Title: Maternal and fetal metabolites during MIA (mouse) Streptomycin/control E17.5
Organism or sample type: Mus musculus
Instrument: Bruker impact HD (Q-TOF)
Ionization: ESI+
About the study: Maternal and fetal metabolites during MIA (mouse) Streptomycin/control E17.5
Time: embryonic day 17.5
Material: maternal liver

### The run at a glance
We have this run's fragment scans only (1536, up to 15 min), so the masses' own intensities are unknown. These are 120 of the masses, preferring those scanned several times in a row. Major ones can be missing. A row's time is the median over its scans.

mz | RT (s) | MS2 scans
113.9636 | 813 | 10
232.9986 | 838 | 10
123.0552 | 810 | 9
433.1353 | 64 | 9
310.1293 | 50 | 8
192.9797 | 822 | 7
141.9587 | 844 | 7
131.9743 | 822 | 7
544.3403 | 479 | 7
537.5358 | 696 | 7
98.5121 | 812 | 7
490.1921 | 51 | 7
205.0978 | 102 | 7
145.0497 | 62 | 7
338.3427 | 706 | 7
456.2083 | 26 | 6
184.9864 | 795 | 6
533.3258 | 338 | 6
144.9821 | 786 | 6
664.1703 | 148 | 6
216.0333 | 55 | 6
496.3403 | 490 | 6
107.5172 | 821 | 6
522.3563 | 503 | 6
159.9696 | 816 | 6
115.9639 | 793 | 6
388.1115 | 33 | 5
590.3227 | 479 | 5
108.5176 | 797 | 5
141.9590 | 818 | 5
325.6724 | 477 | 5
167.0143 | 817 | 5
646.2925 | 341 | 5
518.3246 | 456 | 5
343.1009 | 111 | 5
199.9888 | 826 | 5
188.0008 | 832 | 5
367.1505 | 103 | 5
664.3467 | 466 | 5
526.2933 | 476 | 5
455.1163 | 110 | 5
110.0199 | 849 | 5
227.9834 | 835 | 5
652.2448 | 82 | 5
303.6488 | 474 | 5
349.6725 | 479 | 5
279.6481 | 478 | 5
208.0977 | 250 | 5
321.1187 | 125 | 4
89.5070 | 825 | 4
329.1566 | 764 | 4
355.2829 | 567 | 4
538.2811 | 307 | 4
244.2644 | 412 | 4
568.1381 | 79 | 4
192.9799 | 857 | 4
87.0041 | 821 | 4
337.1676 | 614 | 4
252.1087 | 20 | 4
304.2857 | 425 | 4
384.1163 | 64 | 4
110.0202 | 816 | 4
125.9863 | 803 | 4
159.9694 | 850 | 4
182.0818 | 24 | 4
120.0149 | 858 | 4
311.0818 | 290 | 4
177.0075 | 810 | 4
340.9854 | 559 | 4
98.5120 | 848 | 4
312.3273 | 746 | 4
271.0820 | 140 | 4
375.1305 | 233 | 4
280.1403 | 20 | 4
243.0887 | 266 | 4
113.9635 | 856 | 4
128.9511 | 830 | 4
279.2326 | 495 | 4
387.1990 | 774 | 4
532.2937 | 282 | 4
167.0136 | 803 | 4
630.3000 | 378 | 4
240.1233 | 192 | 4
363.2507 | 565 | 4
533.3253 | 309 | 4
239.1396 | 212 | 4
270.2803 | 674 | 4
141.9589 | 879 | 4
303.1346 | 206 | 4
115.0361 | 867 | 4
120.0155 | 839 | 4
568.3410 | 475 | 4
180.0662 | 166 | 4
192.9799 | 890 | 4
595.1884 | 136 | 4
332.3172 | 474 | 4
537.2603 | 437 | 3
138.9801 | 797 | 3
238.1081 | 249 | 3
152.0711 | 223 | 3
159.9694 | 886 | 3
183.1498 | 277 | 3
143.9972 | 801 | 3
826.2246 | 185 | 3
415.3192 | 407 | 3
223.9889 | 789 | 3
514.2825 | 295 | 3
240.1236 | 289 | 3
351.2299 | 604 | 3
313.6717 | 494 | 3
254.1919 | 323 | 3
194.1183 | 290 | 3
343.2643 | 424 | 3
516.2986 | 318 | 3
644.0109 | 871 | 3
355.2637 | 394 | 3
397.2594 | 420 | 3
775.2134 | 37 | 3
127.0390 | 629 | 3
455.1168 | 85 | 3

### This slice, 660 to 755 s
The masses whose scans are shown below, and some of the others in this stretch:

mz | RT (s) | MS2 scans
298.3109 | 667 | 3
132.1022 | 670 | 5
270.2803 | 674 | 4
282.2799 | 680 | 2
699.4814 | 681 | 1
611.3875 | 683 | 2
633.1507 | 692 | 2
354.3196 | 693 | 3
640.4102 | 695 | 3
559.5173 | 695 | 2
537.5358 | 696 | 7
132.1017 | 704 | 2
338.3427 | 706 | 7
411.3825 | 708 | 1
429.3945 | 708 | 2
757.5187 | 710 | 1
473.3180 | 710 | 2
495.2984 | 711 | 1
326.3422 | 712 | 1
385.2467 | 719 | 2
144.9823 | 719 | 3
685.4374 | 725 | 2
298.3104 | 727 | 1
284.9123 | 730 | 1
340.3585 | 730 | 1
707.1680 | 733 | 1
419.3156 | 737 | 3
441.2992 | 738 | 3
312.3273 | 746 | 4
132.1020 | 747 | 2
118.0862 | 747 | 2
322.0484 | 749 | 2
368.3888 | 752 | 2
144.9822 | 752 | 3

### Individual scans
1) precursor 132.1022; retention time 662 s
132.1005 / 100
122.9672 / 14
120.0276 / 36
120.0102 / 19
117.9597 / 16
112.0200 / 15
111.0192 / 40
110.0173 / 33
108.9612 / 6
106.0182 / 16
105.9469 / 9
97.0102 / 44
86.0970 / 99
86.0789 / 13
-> Neutral losses: CH2O2 to 86.0970. Low-mass fragments fit 86.0970 C5H12N+. Possible markers: 86.0970 (leucine or isoleucine immonium).

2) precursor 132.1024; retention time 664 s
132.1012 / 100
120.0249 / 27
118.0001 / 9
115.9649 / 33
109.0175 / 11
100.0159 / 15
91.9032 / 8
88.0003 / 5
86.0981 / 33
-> Composition C6H14NO2+; not identified further.

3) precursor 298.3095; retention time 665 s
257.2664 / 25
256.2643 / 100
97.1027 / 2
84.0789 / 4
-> Ion C19H40NO+, likely [M+H]+ of C19H39NO; structure open. Confidence 0.88.
Fragment ions: 256.2643 C16H34NO+ (loss of C3H6)

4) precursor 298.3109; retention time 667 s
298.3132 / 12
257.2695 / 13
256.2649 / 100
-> Ion C19H40NO+, likely [M+H]+ of C19H39NO; structure open. A better scan would help confirm this. Confidence 0.93.
Fragment ions: 256.2649 C16H34NO+ (loss of C3H6) | 298.3132 C19H40NO+ precursor
Possible structures for C19H39NO [M+H]+ (probability): Hexadecanoic acid propylamide, CCCCCCCCCCCCCCCC(=O)NCCC 14% | Palmitoylisopropylamide, CCCCCCCCCCCCCCCC(=O)NC(C)C 8% | not listed 78%

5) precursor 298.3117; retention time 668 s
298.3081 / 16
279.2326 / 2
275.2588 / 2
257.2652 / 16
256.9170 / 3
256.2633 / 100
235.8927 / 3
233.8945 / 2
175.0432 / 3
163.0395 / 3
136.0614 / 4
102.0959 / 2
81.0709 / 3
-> Ion C19H40NO+, likely [M+H]+ of C19H39NO; structure open. A better scan would help confirm this. Confidence 0.89.
Fragment ions: 256.2633 C16H34NO+ (loss of C3H6) | 298.3081 C19H40NO+ precursor
Possible structures for C19H39NO [M+H]+ (probability): Hexadecanoic acid propylamide, CCCCCCCCCCCCCCCC(=O)NCCC 12% | Palmitoylisopropylamide, CCCCCCCCCCCCCCCC(=O)NC(C)C 7% | not listed 81%

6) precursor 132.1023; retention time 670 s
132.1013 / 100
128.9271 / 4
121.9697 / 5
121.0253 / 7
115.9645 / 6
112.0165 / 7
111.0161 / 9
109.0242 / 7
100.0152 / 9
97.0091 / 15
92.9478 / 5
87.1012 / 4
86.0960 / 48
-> Ion C6H14NO2+, likely [M+H]+ of C6H13NO2; structure open.

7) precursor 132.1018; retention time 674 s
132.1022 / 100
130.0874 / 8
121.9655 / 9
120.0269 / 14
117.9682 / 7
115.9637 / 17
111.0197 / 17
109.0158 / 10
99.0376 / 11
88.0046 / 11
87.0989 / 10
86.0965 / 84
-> Ion C6H14NO2+, likely [M+H]+ of C6H13NO2; structure open.

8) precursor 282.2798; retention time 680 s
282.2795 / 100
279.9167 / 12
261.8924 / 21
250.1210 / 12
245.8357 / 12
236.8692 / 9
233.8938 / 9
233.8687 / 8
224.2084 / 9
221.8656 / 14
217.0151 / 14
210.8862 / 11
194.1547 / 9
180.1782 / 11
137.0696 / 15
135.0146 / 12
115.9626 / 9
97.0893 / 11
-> Tentative composition C18H36NO+. A better scan would help confirm this.

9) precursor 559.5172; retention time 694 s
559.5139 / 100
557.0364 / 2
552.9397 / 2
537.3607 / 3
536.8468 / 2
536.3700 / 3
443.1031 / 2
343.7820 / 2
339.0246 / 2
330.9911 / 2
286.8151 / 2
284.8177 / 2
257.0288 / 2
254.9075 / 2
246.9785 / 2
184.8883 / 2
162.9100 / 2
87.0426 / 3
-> Composition C34H68N2NaO2+; not identified further. Another ion of the same compound would help confirm this.

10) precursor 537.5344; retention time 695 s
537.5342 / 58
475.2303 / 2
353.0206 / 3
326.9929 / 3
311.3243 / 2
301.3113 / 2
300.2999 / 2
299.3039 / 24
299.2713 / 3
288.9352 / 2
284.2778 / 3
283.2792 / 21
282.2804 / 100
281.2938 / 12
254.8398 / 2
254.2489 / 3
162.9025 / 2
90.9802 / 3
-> Tentatively N-[2-(hexadecanoylamino)ethyl]hexadecanamide, CCCCCCCCCCCCCCCC(=O)NCCNC(=O)CCCCCCCCCCCCCCC or a related isomer (C34H68N2O2, [M+H]+). A better scan would help confirm this. Confidence 0.64.
Fragment ions: 281.2938 C18H37N2+ | 282.2804 C18H36NO+ | 537.5342 C34H69N2O2+ precursor

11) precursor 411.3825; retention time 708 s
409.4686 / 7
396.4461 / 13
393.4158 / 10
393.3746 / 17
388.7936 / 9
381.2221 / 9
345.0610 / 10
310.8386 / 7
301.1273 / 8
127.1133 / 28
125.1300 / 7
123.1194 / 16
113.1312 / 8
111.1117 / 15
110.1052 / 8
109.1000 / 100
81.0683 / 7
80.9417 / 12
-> Tentative composition C26H51O3+.

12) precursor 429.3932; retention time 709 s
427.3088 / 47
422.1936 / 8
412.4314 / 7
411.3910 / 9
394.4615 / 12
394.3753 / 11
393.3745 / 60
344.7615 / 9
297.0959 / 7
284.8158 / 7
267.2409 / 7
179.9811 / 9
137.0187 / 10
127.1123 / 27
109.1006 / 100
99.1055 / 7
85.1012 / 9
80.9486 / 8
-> Tentative composition C26H53O4+. Confidence 0.84.
Fragment ions: 85.1012 C6H13+ | 109.1006 C8H13+ | 127.1123 C8H15O+ | 393.3745 C26H49O2+ (loss of 2 H2O)

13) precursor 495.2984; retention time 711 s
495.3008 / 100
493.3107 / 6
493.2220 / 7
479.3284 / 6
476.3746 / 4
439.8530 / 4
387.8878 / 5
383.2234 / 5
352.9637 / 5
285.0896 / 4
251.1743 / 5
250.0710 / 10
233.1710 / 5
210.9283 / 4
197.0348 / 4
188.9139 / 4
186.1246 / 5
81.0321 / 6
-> Composition C29H45NaO3P+; not identified further. Another ion of the same compound would help confirm this.

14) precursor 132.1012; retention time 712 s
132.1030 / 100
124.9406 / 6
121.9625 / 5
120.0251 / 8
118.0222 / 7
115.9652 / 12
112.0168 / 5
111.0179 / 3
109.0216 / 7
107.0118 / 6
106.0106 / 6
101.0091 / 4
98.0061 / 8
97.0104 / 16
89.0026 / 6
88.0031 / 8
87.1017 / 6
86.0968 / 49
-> Composition C6H14NO2+; not identified further. A better scan would help confirm this.

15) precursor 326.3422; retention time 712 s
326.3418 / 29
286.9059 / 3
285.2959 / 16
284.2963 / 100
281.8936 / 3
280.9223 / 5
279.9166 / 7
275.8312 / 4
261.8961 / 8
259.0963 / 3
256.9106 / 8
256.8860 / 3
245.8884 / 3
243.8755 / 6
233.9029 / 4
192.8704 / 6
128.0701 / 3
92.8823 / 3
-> Tentative composition C21H44NO+. Confidence 0.83.
Fragment ions: 284.2963 C18H38NO+ (loss of C3H6) | 326.3418 C21H44NO+ precursor

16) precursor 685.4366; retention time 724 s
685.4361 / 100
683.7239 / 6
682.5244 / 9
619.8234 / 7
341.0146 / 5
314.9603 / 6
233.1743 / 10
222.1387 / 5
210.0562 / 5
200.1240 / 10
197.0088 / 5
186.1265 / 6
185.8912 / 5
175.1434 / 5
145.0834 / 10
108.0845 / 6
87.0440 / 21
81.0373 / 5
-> Tentative composition C42H63NaO4P+. Another ion of the same compound would help confirm this.

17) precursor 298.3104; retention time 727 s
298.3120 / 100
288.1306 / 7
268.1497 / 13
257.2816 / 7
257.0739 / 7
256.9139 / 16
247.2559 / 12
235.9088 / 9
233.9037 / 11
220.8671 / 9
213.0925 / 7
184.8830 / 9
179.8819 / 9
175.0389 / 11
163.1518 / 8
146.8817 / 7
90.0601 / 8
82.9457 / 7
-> Tentative composition C19H40NO+.

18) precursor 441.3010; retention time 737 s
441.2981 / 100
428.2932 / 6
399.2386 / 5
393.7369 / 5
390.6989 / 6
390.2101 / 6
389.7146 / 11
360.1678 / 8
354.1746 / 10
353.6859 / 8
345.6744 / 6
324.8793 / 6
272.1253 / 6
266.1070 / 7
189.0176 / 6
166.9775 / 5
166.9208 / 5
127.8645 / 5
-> Tentative composition C26H42NaO4+. Another ion of the same compound would help confirm this.

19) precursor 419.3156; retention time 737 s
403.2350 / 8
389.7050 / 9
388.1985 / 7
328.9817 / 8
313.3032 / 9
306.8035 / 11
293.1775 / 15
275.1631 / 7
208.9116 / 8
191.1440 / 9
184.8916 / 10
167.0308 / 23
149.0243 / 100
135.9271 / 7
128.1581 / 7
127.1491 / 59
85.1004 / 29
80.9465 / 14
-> Ion C26H43O4+, likely [M+H]+ of C26H42O4; structure open. Confidence 0.82. Likely class: Benzene and substituted derivatives. A better scan would help confirm this.
Fragment ions: 85.1004 C6H13+ | 127.1491 C9H19+ | 149.0243 C8H5O3+ | 191.1440 C13H19O+ | 275.1631 C17H23O3+ | 293.1775 C17H25O4+
Possible structures for C26H42O4 [M+H]+ (probability): Diisononyl phthalate, CC(C)CCCCCCOC(=O)c1ccccc1C(=O)OCCCCCCC(C)C 8% | Octyl decyl phthalate, CCCCCCCCCCOC(=O)c1ccccc1C(=O)OCCCCCCCC 3% | not listed 89%

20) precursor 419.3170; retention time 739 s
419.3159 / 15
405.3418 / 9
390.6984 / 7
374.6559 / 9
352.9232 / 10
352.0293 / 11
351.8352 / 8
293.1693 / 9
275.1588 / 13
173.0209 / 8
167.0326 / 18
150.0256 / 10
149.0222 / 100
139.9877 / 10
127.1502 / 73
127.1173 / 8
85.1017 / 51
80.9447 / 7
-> Composition C26H43O4+; not identified further. A better scan would help confirm this.

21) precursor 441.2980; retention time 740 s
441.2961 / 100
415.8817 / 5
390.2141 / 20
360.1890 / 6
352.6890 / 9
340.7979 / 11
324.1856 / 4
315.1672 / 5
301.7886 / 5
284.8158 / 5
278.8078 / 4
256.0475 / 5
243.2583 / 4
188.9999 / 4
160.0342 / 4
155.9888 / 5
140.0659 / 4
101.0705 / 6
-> Comes out with scan 19, and together they fit one molecule, C26H42O4, as [M+H]+ there and [M+Na]+ here. So this ion is probably C26H42NaO4+.

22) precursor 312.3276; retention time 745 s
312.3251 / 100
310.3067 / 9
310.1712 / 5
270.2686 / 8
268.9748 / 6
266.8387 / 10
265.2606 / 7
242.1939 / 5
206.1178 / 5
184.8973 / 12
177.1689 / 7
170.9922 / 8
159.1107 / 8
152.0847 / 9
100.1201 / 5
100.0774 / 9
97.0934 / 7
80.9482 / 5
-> Tentative composition C20H42NO+. A better scan would help confirm this.

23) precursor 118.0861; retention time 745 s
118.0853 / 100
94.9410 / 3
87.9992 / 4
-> Tentative composition C5H12NO2+. A better scan would help confirm this.

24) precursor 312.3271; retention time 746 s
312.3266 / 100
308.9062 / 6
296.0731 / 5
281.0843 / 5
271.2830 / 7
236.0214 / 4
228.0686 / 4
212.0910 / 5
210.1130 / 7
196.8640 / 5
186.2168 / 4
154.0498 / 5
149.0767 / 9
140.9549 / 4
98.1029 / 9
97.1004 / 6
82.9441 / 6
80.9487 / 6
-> Tentative composition C20H42NO+. A better scan would help confirm this.

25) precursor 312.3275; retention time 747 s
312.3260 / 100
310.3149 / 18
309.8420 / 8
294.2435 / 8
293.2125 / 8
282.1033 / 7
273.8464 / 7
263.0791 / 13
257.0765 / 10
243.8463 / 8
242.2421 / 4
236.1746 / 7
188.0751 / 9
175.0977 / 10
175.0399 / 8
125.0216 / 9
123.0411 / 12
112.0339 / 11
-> Tentative composition C20H42NO+. A better scan would help confirm this.

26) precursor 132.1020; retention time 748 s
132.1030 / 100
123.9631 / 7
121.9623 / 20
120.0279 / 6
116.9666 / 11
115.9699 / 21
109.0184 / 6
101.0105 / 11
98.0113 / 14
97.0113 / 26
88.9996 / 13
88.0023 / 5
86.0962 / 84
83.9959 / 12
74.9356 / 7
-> Ion C6H14NO2+, likely [M+H]+ of C6H13NO2; structure open.

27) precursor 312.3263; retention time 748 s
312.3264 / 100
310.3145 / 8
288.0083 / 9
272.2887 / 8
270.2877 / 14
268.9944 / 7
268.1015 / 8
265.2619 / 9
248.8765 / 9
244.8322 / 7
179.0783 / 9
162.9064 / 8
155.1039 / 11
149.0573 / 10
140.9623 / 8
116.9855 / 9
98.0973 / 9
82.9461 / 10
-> Tentative composition C20H42NO+. A better scan would help confirm this.

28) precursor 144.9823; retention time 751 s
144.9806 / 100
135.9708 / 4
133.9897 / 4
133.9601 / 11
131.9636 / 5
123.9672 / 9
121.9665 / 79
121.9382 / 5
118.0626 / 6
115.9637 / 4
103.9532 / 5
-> Likely inorganic or metal-containing ion. Confidence 0.80.

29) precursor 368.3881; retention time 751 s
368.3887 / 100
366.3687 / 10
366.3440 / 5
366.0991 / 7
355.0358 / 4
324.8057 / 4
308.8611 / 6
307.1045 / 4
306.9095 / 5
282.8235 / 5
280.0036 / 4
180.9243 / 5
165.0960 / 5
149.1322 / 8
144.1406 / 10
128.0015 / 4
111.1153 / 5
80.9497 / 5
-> Tentative composition C24H50NO+. A better scan would help confirm this.

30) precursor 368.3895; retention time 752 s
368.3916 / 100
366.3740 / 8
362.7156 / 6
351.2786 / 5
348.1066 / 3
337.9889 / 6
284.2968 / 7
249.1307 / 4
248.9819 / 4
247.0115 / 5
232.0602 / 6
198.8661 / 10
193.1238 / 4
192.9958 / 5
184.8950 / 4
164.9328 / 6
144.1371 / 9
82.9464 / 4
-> Tentative composition C24H50NO+.

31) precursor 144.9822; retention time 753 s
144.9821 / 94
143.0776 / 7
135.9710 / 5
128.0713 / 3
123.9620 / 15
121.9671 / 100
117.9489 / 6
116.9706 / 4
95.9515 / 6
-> Likely inorganic or metal-containing ion. Confidence 0.80.

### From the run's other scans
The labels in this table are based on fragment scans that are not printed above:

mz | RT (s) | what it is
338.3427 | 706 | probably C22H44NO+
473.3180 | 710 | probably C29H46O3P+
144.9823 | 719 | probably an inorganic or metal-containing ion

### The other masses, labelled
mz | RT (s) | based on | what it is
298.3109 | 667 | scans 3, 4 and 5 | probably C19H39NO [M+H]+
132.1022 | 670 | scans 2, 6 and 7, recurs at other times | probably C6H13NO2 [M+H]+ (perhaps background, or a peak's tail)
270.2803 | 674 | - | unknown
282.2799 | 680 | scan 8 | tentatively C18H36NO+
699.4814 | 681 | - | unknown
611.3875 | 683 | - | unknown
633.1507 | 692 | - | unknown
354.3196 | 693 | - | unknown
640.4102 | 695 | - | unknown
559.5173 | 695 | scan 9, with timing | probably [M+Na]+ of the molecule that gives 537.5358 (tentatively N-[2-(hexadecanoylamino)ethyl]hexadecanamide or an isomer), usually a lab contaminant
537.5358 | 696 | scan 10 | tentatively N-[2-(hexadecanoylamino)ethyl]hexadecanamide or an isomer, C34H68N2O2 [M+H]+, usually a lab contaminant
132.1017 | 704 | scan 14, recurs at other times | probably C6H14NO2+ (perhaps background, or a peak's tail)
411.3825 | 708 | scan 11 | tentatively C26H51O3+
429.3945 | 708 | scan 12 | tentatively C26H53O4+
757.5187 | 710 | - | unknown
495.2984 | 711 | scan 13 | probably C29H45NaO3P+
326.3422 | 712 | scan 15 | tentatively C21H44NO+
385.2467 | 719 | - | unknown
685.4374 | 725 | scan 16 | tentatively C42H63NaO4P+
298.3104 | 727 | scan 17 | tentatively C19H40NO+
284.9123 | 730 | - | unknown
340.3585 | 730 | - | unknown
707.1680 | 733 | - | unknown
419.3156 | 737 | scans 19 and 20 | probably C26H42O4 [M+H]+
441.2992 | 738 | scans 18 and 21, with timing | probably [M+Na]+ of the molecule that gives 419.3156 (C26H42O4)
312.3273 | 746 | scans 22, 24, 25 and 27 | tentatively C20H42NO+
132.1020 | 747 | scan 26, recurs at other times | probably C6H13NO2 [M+H]+ (perhaps background, or a peak's tail)
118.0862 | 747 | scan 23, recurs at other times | tentatively C5H12NO2+ (perhaps background, or a peak's tail)
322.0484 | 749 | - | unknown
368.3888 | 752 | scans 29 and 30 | tentatively C24H50NO+
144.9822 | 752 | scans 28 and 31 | probably an inorganic or metal-containing ion

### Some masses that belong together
- At 696 s, 2 masses probably come from one molecule, tentatively N-[2-(hexadecanoylamino)ethyl]hexadecanamide or an isomer (C34H68N2O2), usually a lab contaminant: 537.5358 [M+H]+ and 559.5173 [M+Na]+.
- At 737 s, 2 masses probably come from one molecule, C26H42O4: 419.3156 [M+H]+ and 441.2992 [M+Na]+.